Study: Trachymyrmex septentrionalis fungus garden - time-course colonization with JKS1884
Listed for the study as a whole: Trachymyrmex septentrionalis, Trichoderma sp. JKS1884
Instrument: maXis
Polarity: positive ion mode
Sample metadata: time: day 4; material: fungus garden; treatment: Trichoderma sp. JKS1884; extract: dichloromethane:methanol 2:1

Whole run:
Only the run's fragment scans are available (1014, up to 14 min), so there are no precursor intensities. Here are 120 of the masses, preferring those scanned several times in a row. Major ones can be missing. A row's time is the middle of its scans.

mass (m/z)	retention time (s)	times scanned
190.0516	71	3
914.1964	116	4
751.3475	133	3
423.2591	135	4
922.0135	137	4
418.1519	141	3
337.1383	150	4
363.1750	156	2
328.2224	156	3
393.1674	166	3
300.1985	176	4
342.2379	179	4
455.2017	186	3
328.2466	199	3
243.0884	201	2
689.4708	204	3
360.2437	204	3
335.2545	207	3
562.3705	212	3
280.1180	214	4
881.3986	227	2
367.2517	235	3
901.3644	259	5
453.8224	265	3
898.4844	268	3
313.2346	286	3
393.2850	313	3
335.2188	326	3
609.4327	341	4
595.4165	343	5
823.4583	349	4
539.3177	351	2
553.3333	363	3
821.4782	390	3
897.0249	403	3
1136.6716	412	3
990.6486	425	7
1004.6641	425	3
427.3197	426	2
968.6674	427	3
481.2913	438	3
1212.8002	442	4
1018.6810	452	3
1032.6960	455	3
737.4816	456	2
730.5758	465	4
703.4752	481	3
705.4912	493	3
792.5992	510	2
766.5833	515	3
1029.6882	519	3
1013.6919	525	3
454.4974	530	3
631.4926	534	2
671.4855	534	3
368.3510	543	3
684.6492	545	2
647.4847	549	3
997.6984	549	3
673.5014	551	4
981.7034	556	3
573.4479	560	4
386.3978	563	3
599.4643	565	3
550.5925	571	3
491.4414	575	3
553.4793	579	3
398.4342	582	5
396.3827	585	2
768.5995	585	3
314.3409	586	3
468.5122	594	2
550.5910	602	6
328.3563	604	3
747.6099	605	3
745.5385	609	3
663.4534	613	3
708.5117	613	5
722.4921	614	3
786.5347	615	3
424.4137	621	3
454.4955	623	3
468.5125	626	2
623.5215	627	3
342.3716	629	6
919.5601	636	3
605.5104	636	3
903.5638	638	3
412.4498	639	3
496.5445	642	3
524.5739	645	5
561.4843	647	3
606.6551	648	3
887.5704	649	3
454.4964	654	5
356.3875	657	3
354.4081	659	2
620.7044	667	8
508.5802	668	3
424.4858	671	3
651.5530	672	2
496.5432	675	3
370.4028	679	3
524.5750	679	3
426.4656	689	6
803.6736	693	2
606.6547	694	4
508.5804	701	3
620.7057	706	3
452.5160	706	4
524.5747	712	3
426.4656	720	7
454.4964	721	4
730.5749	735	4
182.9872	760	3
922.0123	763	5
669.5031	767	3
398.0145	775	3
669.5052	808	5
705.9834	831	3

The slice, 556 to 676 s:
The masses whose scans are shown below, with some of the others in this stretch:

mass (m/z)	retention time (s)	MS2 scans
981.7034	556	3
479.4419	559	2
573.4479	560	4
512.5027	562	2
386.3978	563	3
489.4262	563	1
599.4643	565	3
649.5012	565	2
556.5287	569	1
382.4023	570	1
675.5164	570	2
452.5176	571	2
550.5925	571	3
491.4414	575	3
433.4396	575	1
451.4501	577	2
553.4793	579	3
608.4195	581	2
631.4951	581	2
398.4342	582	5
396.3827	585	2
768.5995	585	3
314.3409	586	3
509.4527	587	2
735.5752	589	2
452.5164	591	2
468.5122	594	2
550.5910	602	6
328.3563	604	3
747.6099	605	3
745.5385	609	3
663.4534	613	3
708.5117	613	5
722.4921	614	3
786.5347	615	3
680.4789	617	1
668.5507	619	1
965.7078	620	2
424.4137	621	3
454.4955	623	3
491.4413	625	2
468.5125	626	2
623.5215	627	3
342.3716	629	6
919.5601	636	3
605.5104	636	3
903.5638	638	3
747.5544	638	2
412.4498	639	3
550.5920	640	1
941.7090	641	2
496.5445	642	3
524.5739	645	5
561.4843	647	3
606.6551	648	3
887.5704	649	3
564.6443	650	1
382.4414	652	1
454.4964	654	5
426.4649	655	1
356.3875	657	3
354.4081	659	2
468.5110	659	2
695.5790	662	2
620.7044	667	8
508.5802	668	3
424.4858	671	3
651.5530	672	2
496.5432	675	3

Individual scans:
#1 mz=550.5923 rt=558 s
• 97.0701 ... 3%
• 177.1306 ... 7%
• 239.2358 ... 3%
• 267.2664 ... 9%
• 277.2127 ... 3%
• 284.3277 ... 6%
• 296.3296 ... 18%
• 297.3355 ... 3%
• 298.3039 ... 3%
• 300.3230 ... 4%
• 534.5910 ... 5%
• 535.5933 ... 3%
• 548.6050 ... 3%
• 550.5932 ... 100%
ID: Not annotated.

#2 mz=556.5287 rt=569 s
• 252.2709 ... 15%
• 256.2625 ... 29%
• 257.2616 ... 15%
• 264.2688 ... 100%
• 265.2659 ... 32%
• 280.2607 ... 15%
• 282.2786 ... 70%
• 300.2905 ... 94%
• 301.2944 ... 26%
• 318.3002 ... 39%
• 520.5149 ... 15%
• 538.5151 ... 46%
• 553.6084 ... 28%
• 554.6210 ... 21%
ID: Composition C34H70NO4+; not identified further. This scan alone may not settle the call.

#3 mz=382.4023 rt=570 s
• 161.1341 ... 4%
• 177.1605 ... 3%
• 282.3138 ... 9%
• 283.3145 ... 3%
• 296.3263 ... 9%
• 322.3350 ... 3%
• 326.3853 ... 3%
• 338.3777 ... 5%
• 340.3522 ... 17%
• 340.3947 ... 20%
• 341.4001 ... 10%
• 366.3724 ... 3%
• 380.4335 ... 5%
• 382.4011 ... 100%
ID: Losses from the precursor: C2H2O to 340.3947. Small ions: 161.1341 C12H17+.

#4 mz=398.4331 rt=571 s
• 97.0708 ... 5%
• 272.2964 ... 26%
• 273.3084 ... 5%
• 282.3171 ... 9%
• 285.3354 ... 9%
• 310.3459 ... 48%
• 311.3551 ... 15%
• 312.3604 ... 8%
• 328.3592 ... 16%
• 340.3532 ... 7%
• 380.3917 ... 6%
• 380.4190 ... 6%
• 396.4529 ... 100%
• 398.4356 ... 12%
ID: Ion formula probably C26H56NO+.

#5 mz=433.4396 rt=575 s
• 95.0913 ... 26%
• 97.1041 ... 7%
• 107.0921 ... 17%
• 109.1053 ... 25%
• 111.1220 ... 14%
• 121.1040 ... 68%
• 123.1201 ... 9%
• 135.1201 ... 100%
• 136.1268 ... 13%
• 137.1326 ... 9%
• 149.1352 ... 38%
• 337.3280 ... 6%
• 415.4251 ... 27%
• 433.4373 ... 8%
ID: Ion formula probably C30H57O+. Much of the strong signal is not assigned to this ion.

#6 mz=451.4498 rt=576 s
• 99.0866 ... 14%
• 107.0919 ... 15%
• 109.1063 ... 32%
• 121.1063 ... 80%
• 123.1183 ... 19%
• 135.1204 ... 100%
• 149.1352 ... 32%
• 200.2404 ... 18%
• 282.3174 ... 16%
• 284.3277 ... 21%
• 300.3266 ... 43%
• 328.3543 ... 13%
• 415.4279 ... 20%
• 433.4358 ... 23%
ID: Ion formula probably C30H59O2+. Much of the strong signal is not assigned to this ion.

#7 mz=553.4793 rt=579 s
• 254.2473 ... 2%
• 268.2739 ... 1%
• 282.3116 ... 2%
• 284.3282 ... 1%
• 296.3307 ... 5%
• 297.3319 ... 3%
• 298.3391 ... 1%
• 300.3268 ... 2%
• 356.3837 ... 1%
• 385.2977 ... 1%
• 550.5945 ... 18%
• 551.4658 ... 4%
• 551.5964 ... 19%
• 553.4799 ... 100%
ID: Ion formula probably C32H66NaO5+. Another ion of the same compound would help confirm this.

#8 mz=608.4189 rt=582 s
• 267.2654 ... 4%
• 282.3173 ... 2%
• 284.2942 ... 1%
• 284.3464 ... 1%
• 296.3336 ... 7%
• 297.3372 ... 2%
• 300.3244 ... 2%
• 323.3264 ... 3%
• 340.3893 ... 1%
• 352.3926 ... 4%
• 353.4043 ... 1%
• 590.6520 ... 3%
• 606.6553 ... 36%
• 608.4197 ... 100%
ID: Ion formula probably C36H60NNaO3P+. Another ion of the same compound would help confirm this.

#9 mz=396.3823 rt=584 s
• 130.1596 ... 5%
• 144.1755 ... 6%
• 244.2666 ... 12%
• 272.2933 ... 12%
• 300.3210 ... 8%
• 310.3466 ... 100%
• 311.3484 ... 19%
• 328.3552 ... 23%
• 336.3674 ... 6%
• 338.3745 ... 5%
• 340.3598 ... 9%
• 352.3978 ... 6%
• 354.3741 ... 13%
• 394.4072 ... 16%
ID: Ion formula probably C25H50NO2+. This scan alone may not settle the call. Confidence 0.86.
Fragment ions: 354.3741 C23H48NO+ (C2H2O lost) | 352.3978 C24H50N+ (CO2 lost) | 340.3598 C22H46NO+ (C3H4O lost) | 310.3466 C21H44N+ (C4H6O2 lost) | 144.1755 C9H22N+ | 130.1596 C8H20N+

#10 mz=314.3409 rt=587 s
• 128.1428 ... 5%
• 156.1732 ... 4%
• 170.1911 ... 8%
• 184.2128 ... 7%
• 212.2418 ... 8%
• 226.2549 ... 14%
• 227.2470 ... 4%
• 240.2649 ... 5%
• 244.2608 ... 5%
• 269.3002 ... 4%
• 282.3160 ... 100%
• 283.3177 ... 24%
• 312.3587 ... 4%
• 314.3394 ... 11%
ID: Ion formula probably C20H44NO+. This scan alone may not settle the call. Confidence 0.78.
Fragment ions: 282.3160 C19H40N+ (CH4O lost) | 226.2549 C15H32N+ (C5H12O lost) | 170.1911 C11H24N+ (C9H20O lost)

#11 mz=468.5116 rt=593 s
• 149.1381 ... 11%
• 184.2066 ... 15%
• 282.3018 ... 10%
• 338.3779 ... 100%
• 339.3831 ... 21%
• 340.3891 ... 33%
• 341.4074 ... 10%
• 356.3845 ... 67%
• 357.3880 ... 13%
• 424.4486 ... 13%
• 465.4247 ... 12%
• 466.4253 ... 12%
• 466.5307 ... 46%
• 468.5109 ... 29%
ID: Ion formula probably C31H66NO+. Much of the strong signal is not assigned to this ion.

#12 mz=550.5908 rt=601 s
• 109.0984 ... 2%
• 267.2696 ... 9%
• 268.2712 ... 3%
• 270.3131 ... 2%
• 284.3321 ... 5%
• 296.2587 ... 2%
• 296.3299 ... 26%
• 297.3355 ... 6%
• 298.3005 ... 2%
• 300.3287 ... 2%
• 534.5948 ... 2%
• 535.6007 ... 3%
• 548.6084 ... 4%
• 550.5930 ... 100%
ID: Ion formula probably C37H76NO+. This scan alone may not settle the call.

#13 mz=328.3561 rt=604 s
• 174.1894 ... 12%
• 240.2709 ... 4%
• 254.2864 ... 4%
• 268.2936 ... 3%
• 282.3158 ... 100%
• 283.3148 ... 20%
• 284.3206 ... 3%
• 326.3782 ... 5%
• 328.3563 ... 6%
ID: Ion C21H46NO+, likely [M+H]+ of C21H45NO; structure open. This scan alone may not settle the call. Confidence 0.84.
Fragment ions: 328.3563 C21H46NO+ (precursor) | 282.3158 C19H40N+ (C2H6O lost) | 254.2864 C17H36N+ (C4H10O lost) | 240.2709 C16H34N+ (C5H12O lost)

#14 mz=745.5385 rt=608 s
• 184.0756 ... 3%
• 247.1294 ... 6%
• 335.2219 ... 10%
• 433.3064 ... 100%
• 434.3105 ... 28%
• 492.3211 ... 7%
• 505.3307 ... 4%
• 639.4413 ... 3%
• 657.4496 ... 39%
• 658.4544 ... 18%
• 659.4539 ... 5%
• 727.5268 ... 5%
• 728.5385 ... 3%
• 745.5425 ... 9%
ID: Tentative formulas, best first: C43H73N2O8+ 0.09.

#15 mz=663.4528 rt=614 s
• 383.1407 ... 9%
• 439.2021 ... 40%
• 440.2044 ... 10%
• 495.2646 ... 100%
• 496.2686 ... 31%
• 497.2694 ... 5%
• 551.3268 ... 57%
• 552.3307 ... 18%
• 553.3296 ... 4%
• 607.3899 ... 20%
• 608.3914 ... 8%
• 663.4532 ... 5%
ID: Ion formula probably C42H64O4P+. Another ion of the same compound would help confirm this.

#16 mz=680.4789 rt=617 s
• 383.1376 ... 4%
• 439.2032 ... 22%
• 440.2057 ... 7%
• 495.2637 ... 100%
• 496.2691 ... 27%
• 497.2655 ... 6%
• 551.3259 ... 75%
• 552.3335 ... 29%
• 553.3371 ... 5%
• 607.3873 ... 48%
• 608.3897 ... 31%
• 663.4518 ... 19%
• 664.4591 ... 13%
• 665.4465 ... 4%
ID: Ion formula probably C42H67NO4P+. This scan alone may not settle the call.

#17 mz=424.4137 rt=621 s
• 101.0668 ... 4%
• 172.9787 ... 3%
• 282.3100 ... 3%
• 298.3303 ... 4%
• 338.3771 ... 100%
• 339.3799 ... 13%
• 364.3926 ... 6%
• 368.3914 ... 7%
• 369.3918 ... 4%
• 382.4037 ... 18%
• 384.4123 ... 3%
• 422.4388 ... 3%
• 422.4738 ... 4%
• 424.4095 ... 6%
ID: Composition C27H54NO2+; not identified further. This scan alone may not settle the call.

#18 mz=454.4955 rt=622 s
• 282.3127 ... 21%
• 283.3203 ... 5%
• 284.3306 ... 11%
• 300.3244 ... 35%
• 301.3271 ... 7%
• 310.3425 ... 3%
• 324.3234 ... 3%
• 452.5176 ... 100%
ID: Ion formula probably C30H64NO+. This scan alone may not settle the call. Much of the strong signal is not assigned to this ion.

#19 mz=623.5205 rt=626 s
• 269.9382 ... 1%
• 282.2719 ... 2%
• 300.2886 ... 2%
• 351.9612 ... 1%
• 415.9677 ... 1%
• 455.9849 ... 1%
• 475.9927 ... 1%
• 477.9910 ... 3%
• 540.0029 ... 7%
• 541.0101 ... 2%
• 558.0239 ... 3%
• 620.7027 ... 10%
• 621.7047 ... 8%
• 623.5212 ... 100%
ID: Reads as inorganic or metal-containing ion. Confidence 0.80.

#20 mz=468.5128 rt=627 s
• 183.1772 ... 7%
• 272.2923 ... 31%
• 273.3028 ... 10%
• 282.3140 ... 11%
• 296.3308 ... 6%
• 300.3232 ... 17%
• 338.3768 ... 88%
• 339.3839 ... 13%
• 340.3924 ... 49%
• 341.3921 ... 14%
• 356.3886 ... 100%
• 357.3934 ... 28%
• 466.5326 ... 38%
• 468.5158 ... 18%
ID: Ion formula probably C31H66NO+.

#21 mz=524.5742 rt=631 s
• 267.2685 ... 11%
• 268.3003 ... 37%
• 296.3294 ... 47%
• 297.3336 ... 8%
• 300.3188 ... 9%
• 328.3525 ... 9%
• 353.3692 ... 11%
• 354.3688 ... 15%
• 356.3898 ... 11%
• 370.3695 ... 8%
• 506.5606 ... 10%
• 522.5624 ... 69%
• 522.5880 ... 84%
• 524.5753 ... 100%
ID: Ion formula probably C35H74NO+. This scan alone may not settle the call.

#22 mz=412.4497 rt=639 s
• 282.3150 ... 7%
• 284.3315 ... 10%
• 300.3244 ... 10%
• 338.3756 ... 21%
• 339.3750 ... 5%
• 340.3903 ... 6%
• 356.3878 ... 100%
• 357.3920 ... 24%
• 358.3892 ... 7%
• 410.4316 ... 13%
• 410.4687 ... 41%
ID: Ion formula probably C27H58NO+. This scan alone may not settle the call.

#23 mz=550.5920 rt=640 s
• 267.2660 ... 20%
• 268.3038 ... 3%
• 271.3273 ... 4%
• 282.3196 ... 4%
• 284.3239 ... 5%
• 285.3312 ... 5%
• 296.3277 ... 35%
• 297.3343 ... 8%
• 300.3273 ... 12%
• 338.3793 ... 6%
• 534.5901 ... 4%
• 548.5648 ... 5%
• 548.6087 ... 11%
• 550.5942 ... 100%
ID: Ion formula probably C37H76NO+. This scan alone may not settle the call.

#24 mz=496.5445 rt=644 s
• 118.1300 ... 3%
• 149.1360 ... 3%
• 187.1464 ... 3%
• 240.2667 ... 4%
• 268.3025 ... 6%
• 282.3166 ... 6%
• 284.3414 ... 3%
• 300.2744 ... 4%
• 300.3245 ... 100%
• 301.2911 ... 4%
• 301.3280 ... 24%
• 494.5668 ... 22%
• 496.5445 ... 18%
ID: Ion formula probably C33H70NO+. This scan alone may not settle the call.

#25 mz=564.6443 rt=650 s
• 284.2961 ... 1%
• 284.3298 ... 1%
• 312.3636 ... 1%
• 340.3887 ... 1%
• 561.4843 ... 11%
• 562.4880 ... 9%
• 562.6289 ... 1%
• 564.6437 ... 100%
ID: Ion formula probably C39H82N+.

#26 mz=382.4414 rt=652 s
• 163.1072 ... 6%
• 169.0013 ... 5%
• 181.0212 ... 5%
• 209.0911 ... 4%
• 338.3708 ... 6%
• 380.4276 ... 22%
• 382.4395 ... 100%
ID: Tentative formulas, best first: C26H56N+ 0.15.

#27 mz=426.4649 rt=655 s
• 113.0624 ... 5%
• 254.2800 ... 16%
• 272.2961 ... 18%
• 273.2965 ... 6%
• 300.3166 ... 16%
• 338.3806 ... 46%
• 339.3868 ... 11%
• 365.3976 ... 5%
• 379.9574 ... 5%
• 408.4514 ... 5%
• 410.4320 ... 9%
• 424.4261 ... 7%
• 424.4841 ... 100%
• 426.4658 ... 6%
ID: Ion formula probably C28H60NO+. This scan alone may not settle the call.

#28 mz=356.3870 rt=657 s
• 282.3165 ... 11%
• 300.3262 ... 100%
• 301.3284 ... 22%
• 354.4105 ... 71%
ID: Ion formula probably C23H50NO+. May be an in-source fragment. Confidence 0.64.
Fragment ions: 300.3262 C19H42NO+ (C4H8 lost) | 282.3165 C19H40N+ (C4H10O lost)

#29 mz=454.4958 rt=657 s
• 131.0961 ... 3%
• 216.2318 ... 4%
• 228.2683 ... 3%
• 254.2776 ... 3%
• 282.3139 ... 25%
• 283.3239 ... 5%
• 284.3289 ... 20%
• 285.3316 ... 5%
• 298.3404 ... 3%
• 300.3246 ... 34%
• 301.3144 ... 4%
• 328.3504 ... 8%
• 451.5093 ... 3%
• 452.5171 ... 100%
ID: Ion formula probably C30H64NO+. This scan alone may not settle the call.

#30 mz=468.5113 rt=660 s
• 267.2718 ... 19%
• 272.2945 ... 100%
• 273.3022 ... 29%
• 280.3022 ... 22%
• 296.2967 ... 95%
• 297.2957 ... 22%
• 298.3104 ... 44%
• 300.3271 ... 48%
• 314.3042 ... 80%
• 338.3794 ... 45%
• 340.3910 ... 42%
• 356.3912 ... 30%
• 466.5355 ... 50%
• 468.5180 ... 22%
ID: Ion formula probably C31H66NO+. This scan alone may not settle the call.

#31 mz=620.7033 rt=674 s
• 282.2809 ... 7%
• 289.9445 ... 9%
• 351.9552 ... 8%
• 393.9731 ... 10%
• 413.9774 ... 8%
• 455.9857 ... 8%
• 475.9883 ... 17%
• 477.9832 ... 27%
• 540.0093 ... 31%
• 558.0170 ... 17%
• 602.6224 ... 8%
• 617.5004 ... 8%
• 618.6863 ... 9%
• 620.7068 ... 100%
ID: Reads as inorganic or metal-containing ion. This scan alone may not settle the call. Confidence 0.75.

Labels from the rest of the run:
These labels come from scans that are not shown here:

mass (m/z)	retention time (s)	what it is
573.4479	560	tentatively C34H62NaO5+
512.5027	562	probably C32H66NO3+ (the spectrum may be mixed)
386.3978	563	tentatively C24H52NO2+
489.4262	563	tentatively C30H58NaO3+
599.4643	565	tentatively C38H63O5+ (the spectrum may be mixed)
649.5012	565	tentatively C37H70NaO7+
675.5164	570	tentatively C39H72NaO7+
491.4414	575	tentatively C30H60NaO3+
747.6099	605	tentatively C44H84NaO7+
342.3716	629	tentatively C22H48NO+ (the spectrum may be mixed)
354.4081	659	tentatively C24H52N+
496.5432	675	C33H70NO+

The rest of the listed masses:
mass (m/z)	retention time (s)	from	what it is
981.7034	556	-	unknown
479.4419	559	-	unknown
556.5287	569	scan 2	probably C34H70NO4+
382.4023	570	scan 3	unknown
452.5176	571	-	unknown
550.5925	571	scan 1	unknown
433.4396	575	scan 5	tentatively C30H57O+ (the spectrum may be mixed)
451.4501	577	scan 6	tentatively C30H59O2+ (the spectrum may be mixed)
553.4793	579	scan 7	tentatively C32H66NaO5+
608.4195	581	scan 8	tentatively C36H60NNaO3P+
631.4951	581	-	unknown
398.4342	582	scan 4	tentatively C26H56NO+
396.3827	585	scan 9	tentatively C25H50NO2+
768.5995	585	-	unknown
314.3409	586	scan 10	tentatively C20H44NO+
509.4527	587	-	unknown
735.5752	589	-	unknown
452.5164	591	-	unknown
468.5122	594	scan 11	tentatively C31H66NO+ (the spectrum may be mixed)
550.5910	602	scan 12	tentatively C37H76NO+
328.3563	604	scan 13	probably C21H45NO [M+H]+
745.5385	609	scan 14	unknown
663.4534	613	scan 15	tentatively C42H64O4P+
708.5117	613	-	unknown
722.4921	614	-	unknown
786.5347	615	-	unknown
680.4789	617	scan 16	tentatively C42H67NO4P+
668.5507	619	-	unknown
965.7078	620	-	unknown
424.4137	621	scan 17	probably C27H54NO2+
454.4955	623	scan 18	tentatively C30H64NO+ (the spectrum may be mixed)
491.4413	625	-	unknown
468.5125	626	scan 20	tentatively C31H66NO+
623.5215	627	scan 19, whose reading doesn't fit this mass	unknown
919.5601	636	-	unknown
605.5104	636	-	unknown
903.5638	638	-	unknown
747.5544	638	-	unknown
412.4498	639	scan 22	tentatively C27H58NO+
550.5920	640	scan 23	tentatively C37H76NO+
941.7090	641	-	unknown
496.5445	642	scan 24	tentatively C33H70NO+
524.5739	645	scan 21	tentatively C35H74NO+
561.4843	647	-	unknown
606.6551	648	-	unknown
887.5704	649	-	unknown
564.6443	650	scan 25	tentatively C39H82N+
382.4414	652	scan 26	unknown
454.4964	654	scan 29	tentatively C30H64NO+
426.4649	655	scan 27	tentatively C28H60NO+
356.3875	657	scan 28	tentatively C23H50NO+
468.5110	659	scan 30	tentatively C31H66NO+
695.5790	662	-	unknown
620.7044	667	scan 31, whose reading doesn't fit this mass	unknown
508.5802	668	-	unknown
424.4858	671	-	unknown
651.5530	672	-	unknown